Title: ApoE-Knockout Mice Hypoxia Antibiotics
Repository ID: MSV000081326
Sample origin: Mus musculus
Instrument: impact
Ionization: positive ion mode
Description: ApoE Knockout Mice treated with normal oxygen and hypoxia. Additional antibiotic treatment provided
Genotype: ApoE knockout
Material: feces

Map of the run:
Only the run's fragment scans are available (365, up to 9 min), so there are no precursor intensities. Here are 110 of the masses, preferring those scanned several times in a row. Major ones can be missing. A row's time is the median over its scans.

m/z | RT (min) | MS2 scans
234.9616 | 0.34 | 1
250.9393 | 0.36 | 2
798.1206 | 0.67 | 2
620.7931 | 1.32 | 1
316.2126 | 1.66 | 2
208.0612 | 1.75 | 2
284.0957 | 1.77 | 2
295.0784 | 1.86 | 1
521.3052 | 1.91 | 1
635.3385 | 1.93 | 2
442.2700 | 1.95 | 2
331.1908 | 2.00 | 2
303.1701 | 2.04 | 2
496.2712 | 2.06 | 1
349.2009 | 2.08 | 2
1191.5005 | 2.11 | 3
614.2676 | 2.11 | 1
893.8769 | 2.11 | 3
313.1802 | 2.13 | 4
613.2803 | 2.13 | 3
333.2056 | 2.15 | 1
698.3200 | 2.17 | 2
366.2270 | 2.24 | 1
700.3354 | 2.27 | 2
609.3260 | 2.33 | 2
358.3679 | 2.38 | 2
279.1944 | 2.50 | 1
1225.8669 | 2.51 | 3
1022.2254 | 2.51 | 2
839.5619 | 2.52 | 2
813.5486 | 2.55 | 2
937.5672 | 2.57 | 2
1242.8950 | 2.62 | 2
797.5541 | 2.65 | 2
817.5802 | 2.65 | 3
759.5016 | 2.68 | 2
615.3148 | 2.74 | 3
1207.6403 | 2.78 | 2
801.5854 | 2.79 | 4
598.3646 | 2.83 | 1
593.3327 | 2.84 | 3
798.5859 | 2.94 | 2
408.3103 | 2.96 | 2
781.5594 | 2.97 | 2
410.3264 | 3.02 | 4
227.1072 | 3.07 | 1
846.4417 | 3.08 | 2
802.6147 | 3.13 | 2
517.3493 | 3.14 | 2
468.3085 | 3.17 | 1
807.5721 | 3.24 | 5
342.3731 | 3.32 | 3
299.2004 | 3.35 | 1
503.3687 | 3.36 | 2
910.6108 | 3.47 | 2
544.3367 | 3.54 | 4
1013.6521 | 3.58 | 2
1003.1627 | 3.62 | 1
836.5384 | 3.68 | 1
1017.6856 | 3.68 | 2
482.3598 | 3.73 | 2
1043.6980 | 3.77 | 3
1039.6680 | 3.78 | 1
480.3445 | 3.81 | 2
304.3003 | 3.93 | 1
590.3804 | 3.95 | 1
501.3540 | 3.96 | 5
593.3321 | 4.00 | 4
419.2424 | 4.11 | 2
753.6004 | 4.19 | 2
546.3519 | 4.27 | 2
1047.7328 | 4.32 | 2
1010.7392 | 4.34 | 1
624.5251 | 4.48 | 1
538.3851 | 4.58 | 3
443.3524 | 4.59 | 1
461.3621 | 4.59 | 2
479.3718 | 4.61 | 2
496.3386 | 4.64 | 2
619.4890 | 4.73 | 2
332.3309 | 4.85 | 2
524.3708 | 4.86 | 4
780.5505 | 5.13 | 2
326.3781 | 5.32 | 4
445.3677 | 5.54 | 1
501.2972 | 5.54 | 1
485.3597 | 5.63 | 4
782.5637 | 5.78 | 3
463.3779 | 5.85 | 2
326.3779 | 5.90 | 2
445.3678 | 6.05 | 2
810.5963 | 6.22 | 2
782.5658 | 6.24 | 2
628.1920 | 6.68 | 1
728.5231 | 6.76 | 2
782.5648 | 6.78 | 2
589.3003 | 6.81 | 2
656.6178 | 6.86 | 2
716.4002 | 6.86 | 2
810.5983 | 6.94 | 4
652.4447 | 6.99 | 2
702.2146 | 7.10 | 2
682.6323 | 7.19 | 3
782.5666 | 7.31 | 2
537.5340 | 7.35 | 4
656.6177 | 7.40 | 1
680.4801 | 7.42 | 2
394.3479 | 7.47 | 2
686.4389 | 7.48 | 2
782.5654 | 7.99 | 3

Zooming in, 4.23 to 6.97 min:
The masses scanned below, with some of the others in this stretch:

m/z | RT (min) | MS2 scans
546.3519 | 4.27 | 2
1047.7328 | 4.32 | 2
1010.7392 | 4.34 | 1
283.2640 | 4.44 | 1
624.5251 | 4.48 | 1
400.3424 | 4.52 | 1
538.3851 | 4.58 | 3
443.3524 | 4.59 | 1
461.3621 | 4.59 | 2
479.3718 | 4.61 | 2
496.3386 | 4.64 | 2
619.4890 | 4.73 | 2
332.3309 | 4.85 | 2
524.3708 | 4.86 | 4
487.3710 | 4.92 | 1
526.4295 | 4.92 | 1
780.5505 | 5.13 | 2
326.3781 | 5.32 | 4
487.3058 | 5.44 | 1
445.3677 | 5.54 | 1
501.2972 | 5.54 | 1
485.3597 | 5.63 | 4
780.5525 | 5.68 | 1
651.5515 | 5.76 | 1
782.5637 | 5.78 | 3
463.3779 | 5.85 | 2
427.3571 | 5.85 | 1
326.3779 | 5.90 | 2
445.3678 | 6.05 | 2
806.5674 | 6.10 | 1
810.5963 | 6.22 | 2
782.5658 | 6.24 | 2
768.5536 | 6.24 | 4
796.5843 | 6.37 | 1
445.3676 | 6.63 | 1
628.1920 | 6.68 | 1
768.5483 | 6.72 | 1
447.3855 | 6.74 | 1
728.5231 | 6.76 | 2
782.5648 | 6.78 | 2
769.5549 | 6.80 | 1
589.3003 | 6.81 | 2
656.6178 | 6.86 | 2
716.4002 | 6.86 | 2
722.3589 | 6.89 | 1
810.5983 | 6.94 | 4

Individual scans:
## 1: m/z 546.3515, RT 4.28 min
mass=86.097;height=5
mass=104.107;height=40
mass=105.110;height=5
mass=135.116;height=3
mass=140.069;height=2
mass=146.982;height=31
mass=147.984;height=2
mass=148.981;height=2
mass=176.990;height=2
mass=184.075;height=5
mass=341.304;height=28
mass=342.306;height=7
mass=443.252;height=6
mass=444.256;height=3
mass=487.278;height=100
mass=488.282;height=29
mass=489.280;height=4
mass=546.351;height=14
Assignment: Tentative: LPC 18:0 (C26H54NO7P, [M+Na]+). Belongs to lysophosphatidylcholine.
Assigned peaks:
86.097 C5H12N+
104.107 C5H14NO+
146.982 C2H5NaO4P+
341.304 C21H41O3+
487.278 C23H45NaO7P+ (loss of C3H9N)
546.351 precursor

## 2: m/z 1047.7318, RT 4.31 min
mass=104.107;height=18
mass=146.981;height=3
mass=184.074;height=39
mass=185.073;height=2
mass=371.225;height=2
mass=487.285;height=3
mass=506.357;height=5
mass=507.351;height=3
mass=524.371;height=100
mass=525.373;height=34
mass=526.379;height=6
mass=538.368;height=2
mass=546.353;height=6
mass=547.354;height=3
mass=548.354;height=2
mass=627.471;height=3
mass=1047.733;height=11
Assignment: Appears at about the same time as scan 1, and together they fit one molecule, C26H54NO7P, as [M+Na]+ there and [2M+H]+ here. The ion is then C52H109N2O14P2+.

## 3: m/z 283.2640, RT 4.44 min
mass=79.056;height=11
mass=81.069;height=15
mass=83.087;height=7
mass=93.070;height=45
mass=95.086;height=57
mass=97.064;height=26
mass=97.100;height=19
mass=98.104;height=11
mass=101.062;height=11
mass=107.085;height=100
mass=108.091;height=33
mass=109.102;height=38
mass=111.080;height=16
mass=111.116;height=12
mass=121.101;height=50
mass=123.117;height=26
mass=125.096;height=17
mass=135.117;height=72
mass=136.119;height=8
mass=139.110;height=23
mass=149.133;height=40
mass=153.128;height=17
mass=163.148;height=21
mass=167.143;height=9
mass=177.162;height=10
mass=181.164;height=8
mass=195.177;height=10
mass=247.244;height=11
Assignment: Likely formula C18H34O2 ([M+H]+, ion C18H35O2+). (p = 0.86). Likely class: Fatty Acyls.
Assigned peaks:
81.069 C6H9+
83.087 C6H11+
93.070 C7H9+
95.086 C7H11+
97.064 C6H9O+
97.100 C7H13+
107.085 C8H11+
109.102 C8H13+
111.080 C7H11O+
121.101 C9H13+
123.117 C9H15+
125.096 C8H13O+
135.117 C10H15+
149.133 C11H17+
153.128 C10H17O+
167.143 C11H19O+
247.244 C18H31+ (loss of 2 H2O)

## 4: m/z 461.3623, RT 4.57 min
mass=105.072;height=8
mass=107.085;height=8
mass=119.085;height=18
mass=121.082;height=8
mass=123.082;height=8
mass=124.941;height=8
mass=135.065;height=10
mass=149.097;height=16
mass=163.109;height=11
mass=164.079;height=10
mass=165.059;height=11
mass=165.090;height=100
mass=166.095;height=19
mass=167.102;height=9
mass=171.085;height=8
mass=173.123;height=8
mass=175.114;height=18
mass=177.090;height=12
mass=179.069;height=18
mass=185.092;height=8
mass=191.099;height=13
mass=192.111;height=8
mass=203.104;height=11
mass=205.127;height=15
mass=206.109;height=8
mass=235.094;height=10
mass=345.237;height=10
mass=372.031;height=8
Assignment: Likely formula C29H48O4 ([M+H]+, ion C29H49O4+). (p = 0.76). Likely class: Prenol lipids.
Assigned peaks:
107.085 C8H11+
119.085 C9H11+
135.065 C5H11O4+
149.097 C10H13O+
165.090 C10H13O2+
177.090 C11H13O2+
Ranked candidates for C29H48O4 [M+H]+:
13'-carboxy-alpha-tocopherol, Cc1c(C)c2c(c(C)c1O)CCC(C)(CCCC(C)CCCC(C)CCCC(C)C(=O)O)O2, p=40%
other, p=60%

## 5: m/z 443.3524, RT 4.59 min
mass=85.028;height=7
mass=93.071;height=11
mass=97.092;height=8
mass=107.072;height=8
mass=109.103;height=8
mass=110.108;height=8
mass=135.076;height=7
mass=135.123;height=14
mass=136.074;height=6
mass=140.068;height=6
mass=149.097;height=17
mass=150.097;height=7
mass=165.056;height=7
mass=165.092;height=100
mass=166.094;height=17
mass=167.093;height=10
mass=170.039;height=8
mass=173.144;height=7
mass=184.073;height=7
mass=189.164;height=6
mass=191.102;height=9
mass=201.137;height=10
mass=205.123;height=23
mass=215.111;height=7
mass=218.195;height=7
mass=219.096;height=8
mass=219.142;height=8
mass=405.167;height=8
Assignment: Appears at about the same time as scan 4, and the two masses fit one molecule, C29H48O4, as [M+H]+ there and [M+H-H2O]+ here. That would make the ion C29H47O3+.
Assigned peaks:
85.028 C4H5O2+
93.071 C7H9+
149.097 C10H13O+
165.092 C10H13O2+
189.164 C14H21+
205.123 C13H17O2+
Ranked candidates for C29H48O4 [M+H-H2O]+:
13'-carboxy-alpha-tocopherol, Cc1c(C)c2c(c(C)c1O)CCC(C)(CCCC(C)CCCC(C)CCCC(C)C(=O)O)O2, p=10%
other, p=90%

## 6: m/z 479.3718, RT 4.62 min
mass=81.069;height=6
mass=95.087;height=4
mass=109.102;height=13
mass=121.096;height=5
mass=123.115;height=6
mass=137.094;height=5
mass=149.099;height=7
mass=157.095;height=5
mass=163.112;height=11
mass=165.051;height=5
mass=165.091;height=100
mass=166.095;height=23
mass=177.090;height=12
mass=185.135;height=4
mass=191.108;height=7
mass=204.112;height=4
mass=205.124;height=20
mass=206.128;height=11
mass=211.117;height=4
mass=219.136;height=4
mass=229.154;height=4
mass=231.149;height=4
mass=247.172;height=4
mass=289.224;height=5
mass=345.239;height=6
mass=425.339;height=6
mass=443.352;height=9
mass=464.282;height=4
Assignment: Likely formula C29H50O5 ([M+H]+, ion C29H51O5+). (p = 0.91). Likely class: Prenol lipids. A better scan would help confirm this.
Assigned peaks:
109.102 C8H13+
163.112 C11H15O+
165.091 C10H13O2+
205.124 C13H17O2+
425.339 C29H45O2+ (loss of 3 H2O)
443.352 C29H47O3+ (loss of 2 H2O)
Ranked candidates for C29H50O5 [M+H]+:
Cc1c(C)c2c(c(C)c1O)CCC(C)(CCCC(C)CCCC(C)(O)CCC(O)C(C)(C)O)O2, p=26%
Cc1c(C)c2c(c(C)c1O)CCC(C)(CCCC(CO)CCCC(CO)CCCC(C)CO)O2, p=8%
CCC(O)C(O)CCC(C)(O)CCCC(C)CCCC1(C)CCc2c(C)c(O)c(C)c(C)c2O1, p=7%
other, p=59%

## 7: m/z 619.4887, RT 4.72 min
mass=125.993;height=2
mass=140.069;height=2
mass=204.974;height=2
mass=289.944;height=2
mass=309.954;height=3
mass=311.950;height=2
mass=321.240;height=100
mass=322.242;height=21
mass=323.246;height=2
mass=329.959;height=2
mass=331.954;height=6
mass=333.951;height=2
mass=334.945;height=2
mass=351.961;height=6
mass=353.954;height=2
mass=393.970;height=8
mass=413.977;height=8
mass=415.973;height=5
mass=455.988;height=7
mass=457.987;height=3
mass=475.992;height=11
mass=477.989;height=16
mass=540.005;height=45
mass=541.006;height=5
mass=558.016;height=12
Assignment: Ion formula C36H68NaO6+; adduct and structure open. Much of the strong signal is not assigned to this ion.

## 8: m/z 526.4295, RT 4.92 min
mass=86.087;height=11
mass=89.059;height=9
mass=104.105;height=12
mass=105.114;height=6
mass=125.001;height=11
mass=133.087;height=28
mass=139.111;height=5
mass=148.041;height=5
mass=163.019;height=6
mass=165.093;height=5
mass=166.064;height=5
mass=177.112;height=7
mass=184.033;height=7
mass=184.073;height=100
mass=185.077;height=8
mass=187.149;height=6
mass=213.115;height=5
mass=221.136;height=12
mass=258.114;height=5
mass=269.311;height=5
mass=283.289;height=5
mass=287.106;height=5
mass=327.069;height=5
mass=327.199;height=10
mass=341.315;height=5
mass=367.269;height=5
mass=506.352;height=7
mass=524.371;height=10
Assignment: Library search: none. No formula scored well. By mass alone: 133.087 C6H13O3+, 105.114 C3H13N4+. Often a marker: 133.087 (polyethylene glycol unit); isomers are possible.

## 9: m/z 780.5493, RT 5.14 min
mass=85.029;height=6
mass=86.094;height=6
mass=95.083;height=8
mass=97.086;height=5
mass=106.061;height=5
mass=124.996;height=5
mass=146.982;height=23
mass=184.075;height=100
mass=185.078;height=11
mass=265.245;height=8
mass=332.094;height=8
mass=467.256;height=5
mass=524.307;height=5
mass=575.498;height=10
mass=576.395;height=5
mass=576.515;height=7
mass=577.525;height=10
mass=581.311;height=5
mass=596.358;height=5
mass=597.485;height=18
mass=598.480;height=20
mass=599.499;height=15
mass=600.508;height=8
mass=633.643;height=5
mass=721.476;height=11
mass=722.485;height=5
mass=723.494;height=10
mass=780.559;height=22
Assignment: Best ion formula, uncertain: C42H80NNaO8P+. (p = 0.62). Likely class: Glycerophospholipids.
Assigned peaks:
85.029 C4H5O2+
146.982 C2H5NaO4P+
467.256 C23H41NaO6P+
600.508 C33H72NNaO4P+
721.476 C39H71NaO8P+ (loss of C3H9N)
723.494 C39H73NaO8P+ (loss of C3H7N)
780.559 precursor

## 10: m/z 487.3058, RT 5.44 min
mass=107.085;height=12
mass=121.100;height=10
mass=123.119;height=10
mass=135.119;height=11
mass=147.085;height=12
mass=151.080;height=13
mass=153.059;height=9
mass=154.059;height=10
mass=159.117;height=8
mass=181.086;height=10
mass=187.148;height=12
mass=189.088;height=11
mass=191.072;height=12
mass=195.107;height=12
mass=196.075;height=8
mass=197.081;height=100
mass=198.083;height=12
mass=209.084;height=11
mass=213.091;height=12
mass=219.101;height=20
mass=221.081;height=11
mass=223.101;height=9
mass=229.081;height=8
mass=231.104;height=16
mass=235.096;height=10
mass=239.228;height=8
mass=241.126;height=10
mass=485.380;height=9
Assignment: Best ion formula, uncertain: C29H43O6+. (p = 0.69).
Assigned peaks:
107.085 C8H11+
121.100 C9H13+
159.117 C12H15+
181.086 C10H13O3+
187.148 C14H19+
197.081 C10H13O4+
213.091 C14H13O2+
219.101 C13H15O3+
221.081 C12H13O4+
235.096 C13H15O4+

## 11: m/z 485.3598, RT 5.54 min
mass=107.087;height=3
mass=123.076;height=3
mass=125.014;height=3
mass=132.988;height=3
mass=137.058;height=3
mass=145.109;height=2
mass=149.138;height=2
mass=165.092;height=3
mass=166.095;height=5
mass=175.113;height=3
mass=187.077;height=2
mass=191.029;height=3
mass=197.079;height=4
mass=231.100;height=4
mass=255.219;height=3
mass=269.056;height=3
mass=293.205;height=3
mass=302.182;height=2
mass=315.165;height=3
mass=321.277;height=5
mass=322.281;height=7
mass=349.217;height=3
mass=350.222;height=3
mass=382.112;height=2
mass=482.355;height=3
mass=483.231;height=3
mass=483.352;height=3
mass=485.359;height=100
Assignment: Best ion formula, uncertain: C29H50NaO4+. This ion alone may not settle the call.

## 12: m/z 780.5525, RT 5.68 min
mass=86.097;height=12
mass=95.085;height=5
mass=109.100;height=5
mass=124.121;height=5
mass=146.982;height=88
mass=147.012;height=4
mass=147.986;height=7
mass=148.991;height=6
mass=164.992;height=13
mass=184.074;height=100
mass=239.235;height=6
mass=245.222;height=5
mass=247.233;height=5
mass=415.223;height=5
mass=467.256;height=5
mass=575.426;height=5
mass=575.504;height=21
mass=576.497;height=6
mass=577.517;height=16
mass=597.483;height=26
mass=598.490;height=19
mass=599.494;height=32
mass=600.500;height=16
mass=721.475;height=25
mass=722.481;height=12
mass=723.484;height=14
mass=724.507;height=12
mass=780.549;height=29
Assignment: Best ion formula, uncertain: C42H80NNaO8P+. (p = 0.64). Likely class: Glycerophospholipids.
Assigned peaks:
86.097 C5H12N+
95.085 C7H11+
109.100 C8H13+
146.982 C2H5NaO4P+
164.992 C2H7NaO5P+
467.256 C23H41NaO6P+
721.475 C39H71NaO8P+ (loss of C3H9N)
723.484 C38H71NNaO8P+•
780.549 precursor

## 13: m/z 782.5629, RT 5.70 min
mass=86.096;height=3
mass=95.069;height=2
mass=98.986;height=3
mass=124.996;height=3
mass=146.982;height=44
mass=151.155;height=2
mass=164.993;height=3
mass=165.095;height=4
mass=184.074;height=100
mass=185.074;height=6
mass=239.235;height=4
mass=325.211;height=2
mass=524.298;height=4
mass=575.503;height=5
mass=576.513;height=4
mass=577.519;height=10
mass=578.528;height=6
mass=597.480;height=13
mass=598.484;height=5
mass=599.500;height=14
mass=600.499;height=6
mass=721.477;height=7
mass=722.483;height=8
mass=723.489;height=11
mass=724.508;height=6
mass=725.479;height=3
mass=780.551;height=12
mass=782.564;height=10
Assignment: Best ion formula, uncertain: C44H81NO8P+. (p = 0.70). Likely class: Glycerophospholipids.
Assigned peaks:
184.074 C5H15NO4P+
575.503 C37H67O4+
576.513 C33H71NO4P+
577.519 C37H69O4+
597.480 C38H63NO4+•
600.499 C38H66NO4+
782.564 precursor

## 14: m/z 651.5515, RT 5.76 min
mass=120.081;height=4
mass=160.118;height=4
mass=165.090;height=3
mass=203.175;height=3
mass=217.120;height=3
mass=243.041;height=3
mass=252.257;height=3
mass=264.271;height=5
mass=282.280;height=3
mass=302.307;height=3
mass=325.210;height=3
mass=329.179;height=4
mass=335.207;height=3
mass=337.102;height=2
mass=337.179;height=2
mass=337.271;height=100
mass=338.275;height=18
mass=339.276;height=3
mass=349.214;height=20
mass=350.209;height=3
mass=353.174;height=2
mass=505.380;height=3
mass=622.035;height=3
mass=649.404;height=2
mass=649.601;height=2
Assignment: Best ion formula, uncertain: C38H76NaO6+. A better scan would help confirm this. (p = 0.74).
Assigned peaks:
337.271 C19H38NaO3+

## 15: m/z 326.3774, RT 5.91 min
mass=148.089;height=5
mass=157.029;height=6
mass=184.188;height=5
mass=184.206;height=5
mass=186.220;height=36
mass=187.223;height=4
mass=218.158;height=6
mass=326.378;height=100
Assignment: Ion formula C22H48N+; adduct and structure open. A better scan would help confirm this.

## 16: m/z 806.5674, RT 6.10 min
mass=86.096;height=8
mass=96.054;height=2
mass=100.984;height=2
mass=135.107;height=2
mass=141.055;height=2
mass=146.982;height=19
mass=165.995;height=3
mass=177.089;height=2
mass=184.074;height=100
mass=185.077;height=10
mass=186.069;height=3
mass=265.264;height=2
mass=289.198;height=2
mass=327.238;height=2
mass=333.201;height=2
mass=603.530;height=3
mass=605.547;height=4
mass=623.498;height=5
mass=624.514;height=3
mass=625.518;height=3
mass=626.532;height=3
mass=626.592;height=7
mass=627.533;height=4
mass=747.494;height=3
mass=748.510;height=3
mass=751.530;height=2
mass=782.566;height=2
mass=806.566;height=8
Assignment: Probably PC 38:6, C46H80NO8P, as [M+H]+. A better scan would help confirm this. (p = 0.71).
Assigned peaks:
86.096 C5H12N+
184.074 C5H15NO4P+
806.566 precursor

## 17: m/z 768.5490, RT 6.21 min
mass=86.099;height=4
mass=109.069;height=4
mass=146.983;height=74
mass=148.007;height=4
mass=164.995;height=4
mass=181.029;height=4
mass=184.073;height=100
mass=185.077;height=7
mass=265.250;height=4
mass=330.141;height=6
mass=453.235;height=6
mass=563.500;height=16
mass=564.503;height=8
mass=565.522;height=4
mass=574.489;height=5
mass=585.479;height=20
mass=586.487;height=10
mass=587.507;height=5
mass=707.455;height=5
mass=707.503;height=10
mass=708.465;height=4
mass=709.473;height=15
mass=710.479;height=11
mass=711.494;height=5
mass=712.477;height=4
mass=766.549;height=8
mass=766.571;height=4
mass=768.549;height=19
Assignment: Best ion formula, uncertain: C43H79NO8P+. (p = 0.52). Likely class: Glycerophospholipids.
Assigned peaks:
164.995 C4H6O5P+
184.073 C5H15NO4P+
563.500 C36H67O4+
564.503 C35H66NO4+
565.522 C36H69O4+
586.487 C37H64NO4+
707.503 C41H72O7P+ (loss of C2H7NO)
710.479 C39H69NO8P+ (loss of C4H10)
711.494 C40H72O8P+ (loss of C3H7N)
768.549 precursor

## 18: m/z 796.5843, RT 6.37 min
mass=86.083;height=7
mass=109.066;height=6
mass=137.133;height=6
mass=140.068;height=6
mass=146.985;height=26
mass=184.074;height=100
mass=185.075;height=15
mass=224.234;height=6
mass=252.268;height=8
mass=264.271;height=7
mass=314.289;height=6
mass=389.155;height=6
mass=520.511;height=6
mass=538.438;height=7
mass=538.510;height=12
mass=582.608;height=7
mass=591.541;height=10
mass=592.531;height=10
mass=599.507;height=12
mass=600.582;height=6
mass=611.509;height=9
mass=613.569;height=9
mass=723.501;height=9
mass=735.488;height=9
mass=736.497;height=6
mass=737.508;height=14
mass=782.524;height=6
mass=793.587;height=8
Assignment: Likely formula C45H82NO8P ([M+H]+, ion C45H83NO8P+). (p = 0.90). Likely class: Glycerophospholipids.
Assigned peaks:
109.066 C7H9O+
137.133 C10H17+
146.985 C4H4O4P+
184.074 C5H15NO4P+
252.268 C17H34N+
520.511 C34H66NO2+
538.438 C32H61NO3P+
591.541 C41H69NO+•
592.531 C37H70NO4+
613.569 C38H78O3P+
723.501 C41H72O8P+ (loss of C4H11N)
737.508 C42H74O8P+ (loss of C3H9N)

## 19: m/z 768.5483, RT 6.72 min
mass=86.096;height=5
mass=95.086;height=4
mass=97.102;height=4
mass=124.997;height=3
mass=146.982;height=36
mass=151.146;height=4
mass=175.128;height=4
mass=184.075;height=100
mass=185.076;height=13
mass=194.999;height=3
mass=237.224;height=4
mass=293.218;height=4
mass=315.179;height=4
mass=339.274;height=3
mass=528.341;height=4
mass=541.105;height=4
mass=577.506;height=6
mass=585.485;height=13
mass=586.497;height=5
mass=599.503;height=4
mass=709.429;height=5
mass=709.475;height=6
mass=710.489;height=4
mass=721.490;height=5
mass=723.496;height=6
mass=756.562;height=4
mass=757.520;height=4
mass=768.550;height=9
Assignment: Likely formula C43H78NO8P ([M+H]+, ion C43H79NO8P+). (p = 0.76).
Assigned peaks:
86.096 C5H12N+
95.086 C7H11+
184.075 C5H15NO4P+
723.496 C41H72O8P+ (loss of C2H7N)
768.550 precursor

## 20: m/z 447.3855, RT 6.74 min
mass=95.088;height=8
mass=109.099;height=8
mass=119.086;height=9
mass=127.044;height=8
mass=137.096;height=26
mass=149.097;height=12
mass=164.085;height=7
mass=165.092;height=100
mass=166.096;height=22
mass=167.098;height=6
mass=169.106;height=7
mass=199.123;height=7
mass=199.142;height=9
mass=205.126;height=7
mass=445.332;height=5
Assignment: Likely formula C29H50O3 ([M+H]+, ion C29H51O3+). A better scan would help confirm this. (p = 0.81).
Assigned peaks:
119.086 C9H11+
137.096 C9H13O+
149.097 C10H13O+
165.092 C10H13O2+
Ranked candidates for C29H50O3 [M+H]+:
Cc1c(C)c2c(c(C)c1O)CCC(C)(CCCC(C)CC(O)CC(C)CCCC(C)C)O2, p=19%
13-hydroxy-alpha-tocopherol, Cc1c(C)c2c(c(C)c1O)CCC(C)(CCCC(C)CCCC(C)CCCC(C)CO)O2, p=7%
Cc1c(C)c2c(c(C)c1O)CCC(C)(CCCC(C)CCCC(C)CCC(O)C(C)C)O2, p=5%
Cc1c(C)c2c(c(C)c1O)CCC(C)(CCCC(C)CCCC(C)CCCC(C)(C)O)O2, p=5%
other, p=64%

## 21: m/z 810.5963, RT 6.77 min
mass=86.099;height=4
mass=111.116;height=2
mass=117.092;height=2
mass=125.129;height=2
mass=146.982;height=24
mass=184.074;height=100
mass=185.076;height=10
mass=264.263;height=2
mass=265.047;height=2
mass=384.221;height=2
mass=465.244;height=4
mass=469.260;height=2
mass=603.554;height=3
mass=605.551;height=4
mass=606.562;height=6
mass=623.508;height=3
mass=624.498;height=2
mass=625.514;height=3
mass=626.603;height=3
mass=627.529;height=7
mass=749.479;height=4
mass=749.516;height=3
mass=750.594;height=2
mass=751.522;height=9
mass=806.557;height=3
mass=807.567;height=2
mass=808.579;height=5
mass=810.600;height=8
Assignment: Probably PC 38:4, C46H84NO8P, as [M+H]+. (p = 0.84).
Assigned peaks:
184.074 C5H15NO4P+
810.600 precursor

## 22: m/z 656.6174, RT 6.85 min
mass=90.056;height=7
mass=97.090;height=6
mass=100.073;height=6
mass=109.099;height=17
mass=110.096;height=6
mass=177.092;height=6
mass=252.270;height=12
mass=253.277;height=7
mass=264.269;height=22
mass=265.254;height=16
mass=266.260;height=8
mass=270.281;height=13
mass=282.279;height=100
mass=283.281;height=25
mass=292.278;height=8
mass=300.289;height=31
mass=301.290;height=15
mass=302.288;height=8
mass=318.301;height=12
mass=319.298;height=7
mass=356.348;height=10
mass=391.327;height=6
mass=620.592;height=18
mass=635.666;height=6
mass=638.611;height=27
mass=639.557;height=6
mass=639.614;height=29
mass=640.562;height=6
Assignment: Likely formula C40H81NO5 ([M+H]+, ion C40H82NO5+). (p = 0.91).
Assigned peaks:
90.056 C3H8NO2+
110.096 C7H12N+
177.092 C11H13O2+
252.270 C17H34N+
264.269 C18H34N+
265.254 C18H33O+
270.281 C17H36NO+
282.279 C18H36NO+
300.289 C18H38NO2+
318.301 C18H40NO3+
319.298 C22H39O+
638.611 C40H80NO4+ (loss of H2O)

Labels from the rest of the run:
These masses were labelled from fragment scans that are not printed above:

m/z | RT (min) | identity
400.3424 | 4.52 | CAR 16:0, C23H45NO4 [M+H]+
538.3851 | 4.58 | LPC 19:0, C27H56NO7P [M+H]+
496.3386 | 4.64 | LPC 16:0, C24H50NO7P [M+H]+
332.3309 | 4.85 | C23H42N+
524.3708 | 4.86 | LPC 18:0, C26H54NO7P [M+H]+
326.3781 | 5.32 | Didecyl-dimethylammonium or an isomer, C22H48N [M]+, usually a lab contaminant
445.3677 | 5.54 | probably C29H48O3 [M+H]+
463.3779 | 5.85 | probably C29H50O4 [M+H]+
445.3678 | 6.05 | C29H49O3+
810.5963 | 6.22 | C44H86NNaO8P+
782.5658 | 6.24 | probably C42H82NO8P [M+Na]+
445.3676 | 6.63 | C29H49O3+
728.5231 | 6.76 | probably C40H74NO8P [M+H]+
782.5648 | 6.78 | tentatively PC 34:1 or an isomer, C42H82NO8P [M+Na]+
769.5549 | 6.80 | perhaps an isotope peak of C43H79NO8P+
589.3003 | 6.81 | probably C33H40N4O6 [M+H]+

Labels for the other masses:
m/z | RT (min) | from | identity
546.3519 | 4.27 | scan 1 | tentatively LPC 18:0 or an isomer, C26H54NO7P [M+Na]+
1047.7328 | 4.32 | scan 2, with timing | probably [2M+H]+ of the molecule that gives 546.3519 (tentatively LPC 18:0 or an isomer)
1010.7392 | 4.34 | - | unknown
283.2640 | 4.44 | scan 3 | probably C18H34O2 [M+H]+
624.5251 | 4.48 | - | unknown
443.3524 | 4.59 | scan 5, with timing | probably [M+H-2H2O]+ of the molecule that gives 479.3718 (C29H50O5)
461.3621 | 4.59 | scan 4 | probably C29H48O4 [M+H]+
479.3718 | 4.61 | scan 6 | probably C29H50O5 [M+H]+
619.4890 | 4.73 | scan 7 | probably C36H68NaO6+ (the spectrum may be mixed)
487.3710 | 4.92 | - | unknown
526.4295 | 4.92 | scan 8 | unknown
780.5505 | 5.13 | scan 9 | tentatively C42H80NNaO8P+
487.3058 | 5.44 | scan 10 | tentatively C29H43O6+
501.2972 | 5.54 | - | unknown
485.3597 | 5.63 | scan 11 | tentatively C29H50NaO4+
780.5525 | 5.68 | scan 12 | tentatively C42H80NNaO8P+
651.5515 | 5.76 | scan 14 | tentatively C38H76NaO6+
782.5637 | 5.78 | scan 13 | tentatively C44H81NO8P+
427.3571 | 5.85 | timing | probably [M+H-2H2O]+ of the molecule that gives 463.3779 (C29H50O4)
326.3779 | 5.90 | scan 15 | probably C22H48N+
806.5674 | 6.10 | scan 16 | likely PC 38:6, C46H80NO8P [M+H]+
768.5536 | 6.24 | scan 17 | tentatively C43H79NO8P+
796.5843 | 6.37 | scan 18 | probably C45H82NO8P [M+H]+
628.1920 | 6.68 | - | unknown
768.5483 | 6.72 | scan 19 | probably C43H78NO8P [M+H]+
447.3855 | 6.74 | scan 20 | probably C29H50O3 [M+H]+
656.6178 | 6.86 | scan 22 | probably C40H81NO5 [M+H]+
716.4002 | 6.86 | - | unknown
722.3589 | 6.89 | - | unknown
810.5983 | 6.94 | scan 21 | likely PC 38:4, C46H84NO8P [M+H]+

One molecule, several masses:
- At 4.27 min, 2 masses probably come from one molecule, tentatively LPC 18:0 or an isomer (C26H54NO7P): 546.3519 [M+Na]+ and 1047.7328 [2M+H]+.
- At 4.61 min, 2 masses probably come from one molecule, C29H50O5: 479.3718 [M+H]+ and 443.3524 [M+H-2H2O]+.
- At 5.85 min, 2 masses probably come from one molecule, C29H50O4: 463.3779 [M+H]+ and 427.3571 [M+H-2H2O]+.